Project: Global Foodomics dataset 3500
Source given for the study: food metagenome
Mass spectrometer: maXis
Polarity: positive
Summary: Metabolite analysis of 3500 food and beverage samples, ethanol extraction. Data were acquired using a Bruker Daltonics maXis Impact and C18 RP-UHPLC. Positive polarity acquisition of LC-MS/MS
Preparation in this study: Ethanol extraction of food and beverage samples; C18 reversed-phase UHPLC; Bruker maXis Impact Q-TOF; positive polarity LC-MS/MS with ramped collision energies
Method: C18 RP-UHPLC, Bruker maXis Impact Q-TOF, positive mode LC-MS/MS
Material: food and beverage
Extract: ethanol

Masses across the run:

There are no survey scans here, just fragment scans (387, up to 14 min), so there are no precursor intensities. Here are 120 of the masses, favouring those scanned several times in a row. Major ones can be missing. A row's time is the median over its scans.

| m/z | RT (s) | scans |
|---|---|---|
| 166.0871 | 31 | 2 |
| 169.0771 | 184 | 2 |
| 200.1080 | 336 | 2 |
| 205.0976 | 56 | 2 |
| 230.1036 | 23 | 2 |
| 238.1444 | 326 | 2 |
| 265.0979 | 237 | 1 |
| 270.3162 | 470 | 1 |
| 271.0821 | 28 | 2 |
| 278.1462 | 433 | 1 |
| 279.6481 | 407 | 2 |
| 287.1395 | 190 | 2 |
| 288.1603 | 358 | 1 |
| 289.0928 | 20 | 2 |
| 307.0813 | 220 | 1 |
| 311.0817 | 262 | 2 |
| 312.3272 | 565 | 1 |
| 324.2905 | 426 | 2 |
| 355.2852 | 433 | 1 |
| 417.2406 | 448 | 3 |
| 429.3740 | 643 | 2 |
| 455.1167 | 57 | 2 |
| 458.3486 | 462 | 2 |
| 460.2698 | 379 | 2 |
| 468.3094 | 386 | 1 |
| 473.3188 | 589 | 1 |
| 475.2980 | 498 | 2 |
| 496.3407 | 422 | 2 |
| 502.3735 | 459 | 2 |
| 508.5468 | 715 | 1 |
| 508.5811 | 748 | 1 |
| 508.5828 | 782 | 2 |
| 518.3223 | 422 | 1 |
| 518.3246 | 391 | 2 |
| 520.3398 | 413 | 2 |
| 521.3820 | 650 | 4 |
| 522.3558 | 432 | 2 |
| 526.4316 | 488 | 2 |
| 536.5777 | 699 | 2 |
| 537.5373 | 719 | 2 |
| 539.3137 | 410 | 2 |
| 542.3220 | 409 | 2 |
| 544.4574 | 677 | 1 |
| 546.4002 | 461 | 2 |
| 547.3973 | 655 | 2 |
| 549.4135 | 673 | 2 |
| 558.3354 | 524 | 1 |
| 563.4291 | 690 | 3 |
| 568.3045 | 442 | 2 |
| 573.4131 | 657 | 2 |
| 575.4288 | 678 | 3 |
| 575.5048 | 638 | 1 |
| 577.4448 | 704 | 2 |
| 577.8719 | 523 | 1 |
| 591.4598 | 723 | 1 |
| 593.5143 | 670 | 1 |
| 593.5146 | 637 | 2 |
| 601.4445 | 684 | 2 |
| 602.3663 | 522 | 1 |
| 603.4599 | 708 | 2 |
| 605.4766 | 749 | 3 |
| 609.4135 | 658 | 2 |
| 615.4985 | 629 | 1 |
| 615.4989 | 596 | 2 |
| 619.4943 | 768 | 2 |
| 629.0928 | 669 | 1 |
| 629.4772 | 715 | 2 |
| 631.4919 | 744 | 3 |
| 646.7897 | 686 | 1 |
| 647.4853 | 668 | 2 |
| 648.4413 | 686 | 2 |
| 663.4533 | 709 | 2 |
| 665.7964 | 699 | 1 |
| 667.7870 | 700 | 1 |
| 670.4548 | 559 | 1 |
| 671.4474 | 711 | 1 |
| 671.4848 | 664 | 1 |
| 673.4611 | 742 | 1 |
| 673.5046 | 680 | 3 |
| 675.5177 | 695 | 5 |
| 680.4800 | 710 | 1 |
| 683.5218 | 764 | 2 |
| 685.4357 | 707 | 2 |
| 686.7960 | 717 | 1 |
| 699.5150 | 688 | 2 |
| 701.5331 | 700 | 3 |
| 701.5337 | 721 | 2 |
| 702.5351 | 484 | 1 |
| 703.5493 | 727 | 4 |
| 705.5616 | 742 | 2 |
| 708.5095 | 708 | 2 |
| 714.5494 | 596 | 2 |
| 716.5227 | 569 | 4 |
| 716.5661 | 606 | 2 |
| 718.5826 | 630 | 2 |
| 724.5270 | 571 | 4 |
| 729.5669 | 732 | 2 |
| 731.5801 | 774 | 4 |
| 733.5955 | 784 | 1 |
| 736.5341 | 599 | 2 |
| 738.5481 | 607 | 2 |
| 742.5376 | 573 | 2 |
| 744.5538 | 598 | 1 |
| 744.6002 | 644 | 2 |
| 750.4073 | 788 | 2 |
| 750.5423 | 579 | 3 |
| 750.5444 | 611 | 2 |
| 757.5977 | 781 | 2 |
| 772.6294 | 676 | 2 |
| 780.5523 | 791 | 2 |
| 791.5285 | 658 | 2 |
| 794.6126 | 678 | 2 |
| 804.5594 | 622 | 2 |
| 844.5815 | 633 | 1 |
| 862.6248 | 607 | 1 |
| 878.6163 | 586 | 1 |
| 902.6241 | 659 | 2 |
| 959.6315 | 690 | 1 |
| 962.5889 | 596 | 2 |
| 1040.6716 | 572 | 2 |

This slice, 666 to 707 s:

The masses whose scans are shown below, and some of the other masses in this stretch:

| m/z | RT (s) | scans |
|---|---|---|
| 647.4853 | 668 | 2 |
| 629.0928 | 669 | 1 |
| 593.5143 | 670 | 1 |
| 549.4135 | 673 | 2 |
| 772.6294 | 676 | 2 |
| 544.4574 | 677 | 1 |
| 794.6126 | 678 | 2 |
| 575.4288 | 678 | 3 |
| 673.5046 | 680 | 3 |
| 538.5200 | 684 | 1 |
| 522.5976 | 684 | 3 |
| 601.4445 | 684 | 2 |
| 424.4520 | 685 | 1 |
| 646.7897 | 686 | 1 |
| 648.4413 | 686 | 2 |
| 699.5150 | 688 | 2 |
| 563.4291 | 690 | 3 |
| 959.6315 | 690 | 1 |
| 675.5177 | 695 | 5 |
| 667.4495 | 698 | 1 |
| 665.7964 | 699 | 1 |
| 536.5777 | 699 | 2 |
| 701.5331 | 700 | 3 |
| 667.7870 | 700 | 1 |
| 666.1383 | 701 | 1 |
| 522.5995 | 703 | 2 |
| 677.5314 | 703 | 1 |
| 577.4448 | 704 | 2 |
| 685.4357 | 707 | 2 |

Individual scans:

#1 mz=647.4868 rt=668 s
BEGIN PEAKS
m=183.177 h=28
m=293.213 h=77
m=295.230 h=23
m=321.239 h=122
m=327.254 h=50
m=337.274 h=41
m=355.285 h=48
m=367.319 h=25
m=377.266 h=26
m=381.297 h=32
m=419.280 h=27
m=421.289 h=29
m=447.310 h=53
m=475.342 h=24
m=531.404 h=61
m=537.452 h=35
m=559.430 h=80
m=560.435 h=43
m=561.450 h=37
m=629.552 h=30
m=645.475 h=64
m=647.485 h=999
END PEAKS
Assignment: Tentative composition C37H68NaO7+. This scan alone may not settle the call.

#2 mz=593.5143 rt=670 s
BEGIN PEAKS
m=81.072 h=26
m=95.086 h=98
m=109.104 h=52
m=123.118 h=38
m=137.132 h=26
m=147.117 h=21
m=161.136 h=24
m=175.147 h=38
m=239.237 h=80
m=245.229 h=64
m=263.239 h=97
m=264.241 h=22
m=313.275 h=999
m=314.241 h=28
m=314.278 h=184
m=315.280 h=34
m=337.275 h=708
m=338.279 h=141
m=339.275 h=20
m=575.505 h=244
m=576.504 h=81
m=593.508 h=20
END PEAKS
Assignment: Tentative composition C37H69O5+.
Peak formulas, by exact mass:
- 95.086 C7H11+
- 239.237 C16H31O+
- 245.229 C18H29+
- 263.239 C18H31O+
- 313.275 C19H37O3+
- 337.275 C21H37O3+
- 575.505 C37H67O4+

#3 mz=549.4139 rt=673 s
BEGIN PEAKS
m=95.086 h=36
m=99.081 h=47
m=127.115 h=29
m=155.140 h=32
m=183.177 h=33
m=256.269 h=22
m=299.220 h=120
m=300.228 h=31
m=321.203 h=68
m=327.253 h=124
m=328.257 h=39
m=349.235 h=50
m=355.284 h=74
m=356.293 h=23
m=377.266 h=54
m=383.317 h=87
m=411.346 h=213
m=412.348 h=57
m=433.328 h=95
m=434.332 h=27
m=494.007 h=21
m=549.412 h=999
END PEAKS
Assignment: Tentative composition C31H58NaO6+.
Peak formulas, by exact mass:
- 95.086 C7H11+
- 99.081 C6H11O+
- 299.220 C15H32NaO4+
- 321.203 C17H30NaO4+
- 349.235 C19H34NaO4+
- 377.266 C21H38NaO4+
- 383.317 C23H43O4+
- 411.346 C23H48NaO4+
- 549.412 C31H58NaO6+ precursor

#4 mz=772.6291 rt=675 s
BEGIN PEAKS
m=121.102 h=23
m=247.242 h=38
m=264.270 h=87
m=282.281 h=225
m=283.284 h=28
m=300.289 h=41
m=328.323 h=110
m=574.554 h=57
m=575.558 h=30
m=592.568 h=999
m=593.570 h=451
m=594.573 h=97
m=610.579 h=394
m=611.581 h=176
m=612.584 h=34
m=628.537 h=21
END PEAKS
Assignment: C44H86NO9+; most likely C44H85NO9 as [M+H]+. No structure assigned. Likely class: Sphingolipids.
Peak formulas, by exact mass:
- 264.270 C18H34N+
- 282.281 C18H36NO+
- 300.289 C18H38NO2+
- 328.323 C20H42NO2+
- 592.568 C38H74NO3+
- 610.579 C38H76NO4+

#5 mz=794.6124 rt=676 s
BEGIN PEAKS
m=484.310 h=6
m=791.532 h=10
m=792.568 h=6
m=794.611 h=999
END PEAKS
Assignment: Elutes with scan 4, and the two masses fit one molecule, C44H85NO9, as [M+H]+ there and [M+Na]+ here. Going by this scan only: Tentative composition C46H85NO7P+. This scan alone may not settle the call.

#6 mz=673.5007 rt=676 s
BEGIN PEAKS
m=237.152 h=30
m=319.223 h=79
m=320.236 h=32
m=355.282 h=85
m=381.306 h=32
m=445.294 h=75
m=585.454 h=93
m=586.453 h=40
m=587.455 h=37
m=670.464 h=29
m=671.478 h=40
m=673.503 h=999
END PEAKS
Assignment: Tentative composition C39H70NaO7+. This scan alone may not settle the call.

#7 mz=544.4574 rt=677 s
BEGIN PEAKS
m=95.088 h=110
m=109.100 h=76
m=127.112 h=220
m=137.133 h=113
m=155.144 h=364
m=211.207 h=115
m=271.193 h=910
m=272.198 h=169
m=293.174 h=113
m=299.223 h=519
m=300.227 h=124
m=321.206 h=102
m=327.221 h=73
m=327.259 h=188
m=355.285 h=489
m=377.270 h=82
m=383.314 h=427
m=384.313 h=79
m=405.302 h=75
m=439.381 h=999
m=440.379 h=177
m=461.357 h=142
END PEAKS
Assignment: C31H62NO6+; most likely C31H58O6 as [M+NH4]+. No structure assigned. Likely class: Glycerolipids.
Peak formulas, by exact mass:
- 127.112 C8H15O+
- 137.133 C10H17+
- 155.144 C10H19O+
- 211.207 C14H27O+
- 271.193 C15H27O4+
- 299.223 C17H31O4+
- 355.285 C21H39O4+
- 384.313 C22H42NO4+
- 439.381 C27H51O4+

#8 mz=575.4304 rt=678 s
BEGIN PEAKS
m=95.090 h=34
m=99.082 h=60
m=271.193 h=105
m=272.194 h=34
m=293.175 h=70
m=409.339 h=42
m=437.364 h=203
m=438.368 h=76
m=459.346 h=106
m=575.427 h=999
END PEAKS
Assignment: C33H60NaO6+; most likely C33H60O6 as [M+Na]+. No structure assigned. Likely class: Glycerolipids.
Peak formulas, by exact mass:
- 459.346 C27H48NaO4+
- 575.427 C33H60NaO6+ precursor

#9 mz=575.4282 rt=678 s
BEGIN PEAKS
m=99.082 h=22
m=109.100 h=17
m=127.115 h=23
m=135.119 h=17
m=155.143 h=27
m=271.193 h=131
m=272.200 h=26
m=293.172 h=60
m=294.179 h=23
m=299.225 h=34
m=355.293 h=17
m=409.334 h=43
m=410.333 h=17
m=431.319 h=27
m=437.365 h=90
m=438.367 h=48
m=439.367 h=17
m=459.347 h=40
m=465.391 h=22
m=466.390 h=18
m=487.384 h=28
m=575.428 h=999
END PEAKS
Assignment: C33H60NaO6+; most likely C33H60O6 as [M+Na]+. No structure assigned. Likely class: Glycerolipids.
Peak formulas, by exact mass:
- 99.082 C6H11O+
- 155.143 C10H19O+
- 271.193 C15H27O4+
- 293.172 C15H26NaO4+
- 299.225 C17H31O4+
- 409.334 C25H45O4+
- 437.365 C27H49O4+
- 459.347 C27H48NaO4+
- 465.391 C27H54NaO4+
- 575.428 C33H60NaO6+ precursor

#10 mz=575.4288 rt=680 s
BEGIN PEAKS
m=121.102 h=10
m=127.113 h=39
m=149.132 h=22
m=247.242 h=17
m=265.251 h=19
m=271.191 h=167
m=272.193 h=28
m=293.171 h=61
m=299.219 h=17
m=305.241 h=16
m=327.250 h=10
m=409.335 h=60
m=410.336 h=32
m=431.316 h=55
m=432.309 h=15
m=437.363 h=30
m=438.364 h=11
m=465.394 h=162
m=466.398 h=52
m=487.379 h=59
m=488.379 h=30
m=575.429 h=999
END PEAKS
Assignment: Tentative composition C33H60NaO6+.
Peak formulas, by exact mass:
- 121.102 C9H13+
- 127.113 C8H15O+
- 247.242 C18H31+
- 265.251 C16H34NaO+
- 271.191 C15H27O4+
- 299.219 C15H32NaO4+
- 409.335 C25H45O4+
- 431.316 C25H44NaO4+
- 575.429 C33H60NaO6+ precursor

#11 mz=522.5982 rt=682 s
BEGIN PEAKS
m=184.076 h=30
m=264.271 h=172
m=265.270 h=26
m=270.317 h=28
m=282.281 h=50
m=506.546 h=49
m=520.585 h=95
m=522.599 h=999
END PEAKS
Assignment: Tentative composition C36H76N+.

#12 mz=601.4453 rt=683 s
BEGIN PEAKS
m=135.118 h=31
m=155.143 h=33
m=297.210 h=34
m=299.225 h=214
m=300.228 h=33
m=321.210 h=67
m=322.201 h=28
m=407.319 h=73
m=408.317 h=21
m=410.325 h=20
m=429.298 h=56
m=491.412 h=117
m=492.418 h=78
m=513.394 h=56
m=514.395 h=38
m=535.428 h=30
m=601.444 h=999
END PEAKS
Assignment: Tentative composition C35H62NaO6+.
Peak formulas, by exact mass:
- 135.118 C10H15+
- 155.143 C10H19O+
- 299.225 C17H31O4+
- 407.319 C25H43O4+
- 429.298 C25H42NaO4+
- 601.444 C35H62NaO6+ precursor

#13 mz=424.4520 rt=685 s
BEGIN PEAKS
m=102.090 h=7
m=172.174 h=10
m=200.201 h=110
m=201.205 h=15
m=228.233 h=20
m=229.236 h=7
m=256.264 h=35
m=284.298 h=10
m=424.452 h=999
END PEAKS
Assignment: C28H58NO+; most likely C28H57NO as [M+H]+. No structure assigned.
Peak formulas, by exact mass:
- 200.201 C12H26NO+
- 228.233 C14H30NO+
- 256.264 C16H34NO+
- 424.452 C28H58NO+ precursor
Structure candidates for C28H57NO [M+H]+, most likely first:
- N-hexadecyldodecanamide, CCCCCCCCCCCCCCCCNC(=O)CCCCCCCCCCC (0.46)
- N-dodecylhexadecanamide, CCCCCCCCCCCCCCCC(=O)NCCCCCCCCCCCC (0.14)
- N-octadecyldecanamide, CCCCCCCCCCCCCCCCCCNC(=O)CCCCCCCCC (0.07)
- N-octylicosanamide, CCCCCCCCCCCCCCCCCCCC(=O)NCCCCCCCC (0.04)
- N-tetradecyltetradecanamide, CCCCCCCCCCCCCCNC(=O)CCCCCCCCCCCCC (0.03)
- none of these (0.26)

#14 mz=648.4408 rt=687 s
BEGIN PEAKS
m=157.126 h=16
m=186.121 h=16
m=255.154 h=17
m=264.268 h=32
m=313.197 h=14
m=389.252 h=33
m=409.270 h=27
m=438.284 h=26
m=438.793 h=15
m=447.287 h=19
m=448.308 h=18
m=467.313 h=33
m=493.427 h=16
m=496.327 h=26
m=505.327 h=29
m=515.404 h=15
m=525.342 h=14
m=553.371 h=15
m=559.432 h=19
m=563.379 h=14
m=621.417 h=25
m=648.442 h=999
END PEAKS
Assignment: Tentative composition C39H63NNaO3S+. This scan alone may not settle the call.
Peak formulas, by exact mass:
- 447.287 C28H40NaO3+
- 448.308 C30H42NS+
- 493.427 C32H56NNaO+•
- 648.442 C39H63NNaO3S+ precursor

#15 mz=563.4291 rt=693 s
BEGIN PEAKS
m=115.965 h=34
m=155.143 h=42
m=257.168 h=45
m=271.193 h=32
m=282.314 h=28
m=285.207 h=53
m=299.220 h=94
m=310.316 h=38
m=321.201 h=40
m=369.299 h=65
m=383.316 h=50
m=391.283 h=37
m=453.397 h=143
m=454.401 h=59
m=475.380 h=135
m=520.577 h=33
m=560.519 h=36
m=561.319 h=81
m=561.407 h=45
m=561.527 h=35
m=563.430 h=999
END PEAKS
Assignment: Tentative composition C32H60NaO6+.
Peak formulas, by exact mass:
- 155.143 C10H19O+
- 271.193 C15H27O4+
- 285.207 C16H29O4+
- 299.220 C15H32NaO4+
- 369.299 C20H42NaO4+
- 391.283 C22H40NaO4+
- 453.397 C28H53O4+
- 563.430 C32H60NaO6+ precursor

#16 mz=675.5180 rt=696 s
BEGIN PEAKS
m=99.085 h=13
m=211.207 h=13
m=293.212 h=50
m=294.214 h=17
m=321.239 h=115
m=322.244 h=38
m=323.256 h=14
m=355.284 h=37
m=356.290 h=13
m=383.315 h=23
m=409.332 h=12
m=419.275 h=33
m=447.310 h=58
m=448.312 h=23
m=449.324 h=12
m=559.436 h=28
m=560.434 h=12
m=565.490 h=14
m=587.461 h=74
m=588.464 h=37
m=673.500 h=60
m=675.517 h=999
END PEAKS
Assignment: Tentative composition C39H72NaO7+. This scan alone may not settle the call.

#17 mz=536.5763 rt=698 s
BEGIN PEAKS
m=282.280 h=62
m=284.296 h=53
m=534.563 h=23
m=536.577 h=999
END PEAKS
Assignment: The ion is C36H74NO+.
Peak formulas, by exact mass:
- 282.280 C18H36NO+
- 284.296 C18H38NO+
- 536.577 C36H74NO+ precursor
Structure candidates for C36H73NO [M+H]+, most likely first:
- N-octadecyloctadecanamide, CCCCCCCCCCCCCCCCCCNC(=O)CCCCCCCCCCCCCCCCC (0.22)
- 16-methyl-N-(16-methylheptadecyl)heptadecanamide, CC(C)CCCCCCCCCCCCCCCNC(=O)CCCCCCCCCCCCCCC(C)C (0.07)
- none of these (0.71)

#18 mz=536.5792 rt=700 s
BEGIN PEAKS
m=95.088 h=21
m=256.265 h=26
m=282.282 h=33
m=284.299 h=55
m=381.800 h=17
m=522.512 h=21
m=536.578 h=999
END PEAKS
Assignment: The ion is C36H74NO+. This scan alone may not settle the call.

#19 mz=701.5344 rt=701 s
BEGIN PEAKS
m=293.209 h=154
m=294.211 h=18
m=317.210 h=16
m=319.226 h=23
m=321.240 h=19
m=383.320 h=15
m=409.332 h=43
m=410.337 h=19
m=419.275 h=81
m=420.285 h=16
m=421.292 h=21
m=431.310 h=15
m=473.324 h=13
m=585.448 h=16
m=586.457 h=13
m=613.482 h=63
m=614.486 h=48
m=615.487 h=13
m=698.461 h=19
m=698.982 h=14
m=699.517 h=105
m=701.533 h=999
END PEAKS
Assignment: Tentative composition C41H74NaO7+.
Peak formulas, by exact mass:
- 293.209 C16H30NaO3+
- 317.210 C18H30NaO3+
- 319.226 C18H32NaO3+
- 321.240 C18H34NaO3+
- 383.320 C23H43O4+
- 421.292 C23H42NaO5+
- 473.324 C27H46NaO5+
- 585.448 C35H62NaO5+
- 701.533 C41H74NaO7+ precursor

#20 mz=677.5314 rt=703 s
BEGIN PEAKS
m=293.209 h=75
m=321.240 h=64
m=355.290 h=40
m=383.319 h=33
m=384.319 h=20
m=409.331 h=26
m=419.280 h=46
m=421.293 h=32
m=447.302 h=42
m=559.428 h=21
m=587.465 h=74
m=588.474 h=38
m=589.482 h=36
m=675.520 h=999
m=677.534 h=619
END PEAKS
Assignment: Tentative composition C39H74NaO7+.

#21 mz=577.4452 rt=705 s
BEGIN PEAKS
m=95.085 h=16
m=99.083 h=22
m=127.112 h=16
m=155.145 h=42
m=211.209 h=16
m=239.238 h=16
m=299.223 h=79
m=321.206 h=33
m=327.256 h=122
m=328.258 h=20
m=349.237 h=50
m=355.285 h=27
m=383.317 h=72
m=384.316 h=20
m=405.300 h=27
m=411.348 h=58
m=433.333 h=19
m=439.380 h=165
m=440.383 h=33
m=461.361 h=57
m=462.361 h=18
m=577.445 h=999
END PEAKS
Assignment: C33H62NaO6+; most likely C33H62O6 as [M+Na]+. No structure assigned. Likely class: Glycerolipids.
Peak formulas, by exact mass:
- 95.085 C7H11+
- 127.112 C8H15O+
- 239.238 C16H31O+
- 299.223 C17H31O4+
- 321.206 C17H30NaO4+
- 327.256 C19H35O4+
- 349.237 C19H34NaO4+
- 405.300 C23H42NaO4+
- 433.333 C25H46NaO4+
- 461.361 C27H50NaO4+
- 577.445 C33H62NaO6+ precursor

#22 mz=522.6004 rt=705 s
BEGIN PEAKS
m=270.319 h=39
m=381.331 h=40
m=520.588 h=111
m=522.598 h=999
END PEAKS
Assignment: The ion is C36H76N+. This scan alone may not settle the call.

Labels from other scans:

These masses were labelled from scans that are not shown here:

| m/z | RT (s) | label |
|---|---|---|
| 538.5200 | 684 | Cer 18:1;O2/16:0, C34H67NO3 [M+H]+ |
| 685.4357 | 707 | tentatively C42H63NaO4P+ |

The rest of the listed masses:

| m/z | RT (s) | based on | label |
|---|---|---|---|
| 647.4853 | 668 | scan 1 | tentatively C37H68NaO7+ |
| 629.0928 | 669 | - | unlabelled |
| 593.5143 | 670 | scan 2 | tentatively C37H69O5+ |
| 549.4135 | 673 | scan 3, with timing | probably [M+Na]+ of the molecule that gives 544.4574 (C31H58O6) |
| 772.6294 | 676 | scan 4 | probably C44H85NO9 [M+H]+ |
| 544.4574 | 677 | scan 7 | probably C31H58O6 [M+NH4]+ |
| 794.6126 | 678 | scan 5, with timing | tentatively C46H85NO7P+, though it may just be [M+Na]+ of the molecule that gives 772.6294 (C44H85NO9) |
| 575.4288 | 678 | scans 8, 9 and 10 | probably C33H60O6 [M+Na]+ |
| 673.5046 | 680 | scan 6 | tentatively C39H70NaO7+ |
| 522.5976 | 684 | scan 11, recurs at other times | tentatively C36H76N+ (perhaps background, or a peak's tail) |
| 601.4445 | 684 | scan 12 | tentatively C35H62NaO6+ |
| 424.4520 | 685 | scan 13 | probably C28H57NO [M+H]+ |
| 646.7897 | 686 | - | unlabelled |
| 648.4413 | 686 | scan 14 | tentatively C39H63NNaO3S+ |
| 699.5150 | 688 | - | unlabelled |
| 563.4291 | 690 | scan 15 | tentatively C32H60NaO6+ |
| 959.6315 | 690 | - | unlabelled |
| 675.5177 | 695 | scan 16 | tentatively C39H72NaO7+ |
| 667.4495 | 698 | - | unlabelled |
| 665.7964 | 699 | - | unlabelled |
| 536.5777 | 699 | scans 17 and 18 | C36H74NO+ |
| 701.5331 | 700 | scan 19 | tentatively C41H74NaO7+ |
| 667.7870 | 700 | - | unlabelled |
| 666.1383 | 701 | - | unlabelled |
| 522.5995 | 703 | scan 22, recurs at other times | probably C36H76N+ (perhaps background, or a peak's tail) |
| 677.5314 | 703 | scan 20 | tentatively C39H74NaO7+ |
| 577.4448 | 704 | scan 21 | probably C33H62O6 [M+Na]+ |

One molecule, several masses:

- At 677 s, 2 masses probably come from one molecule, C31H58O6: 544.4574 [M+NH4]+ and 549.4135 [M+Na]+.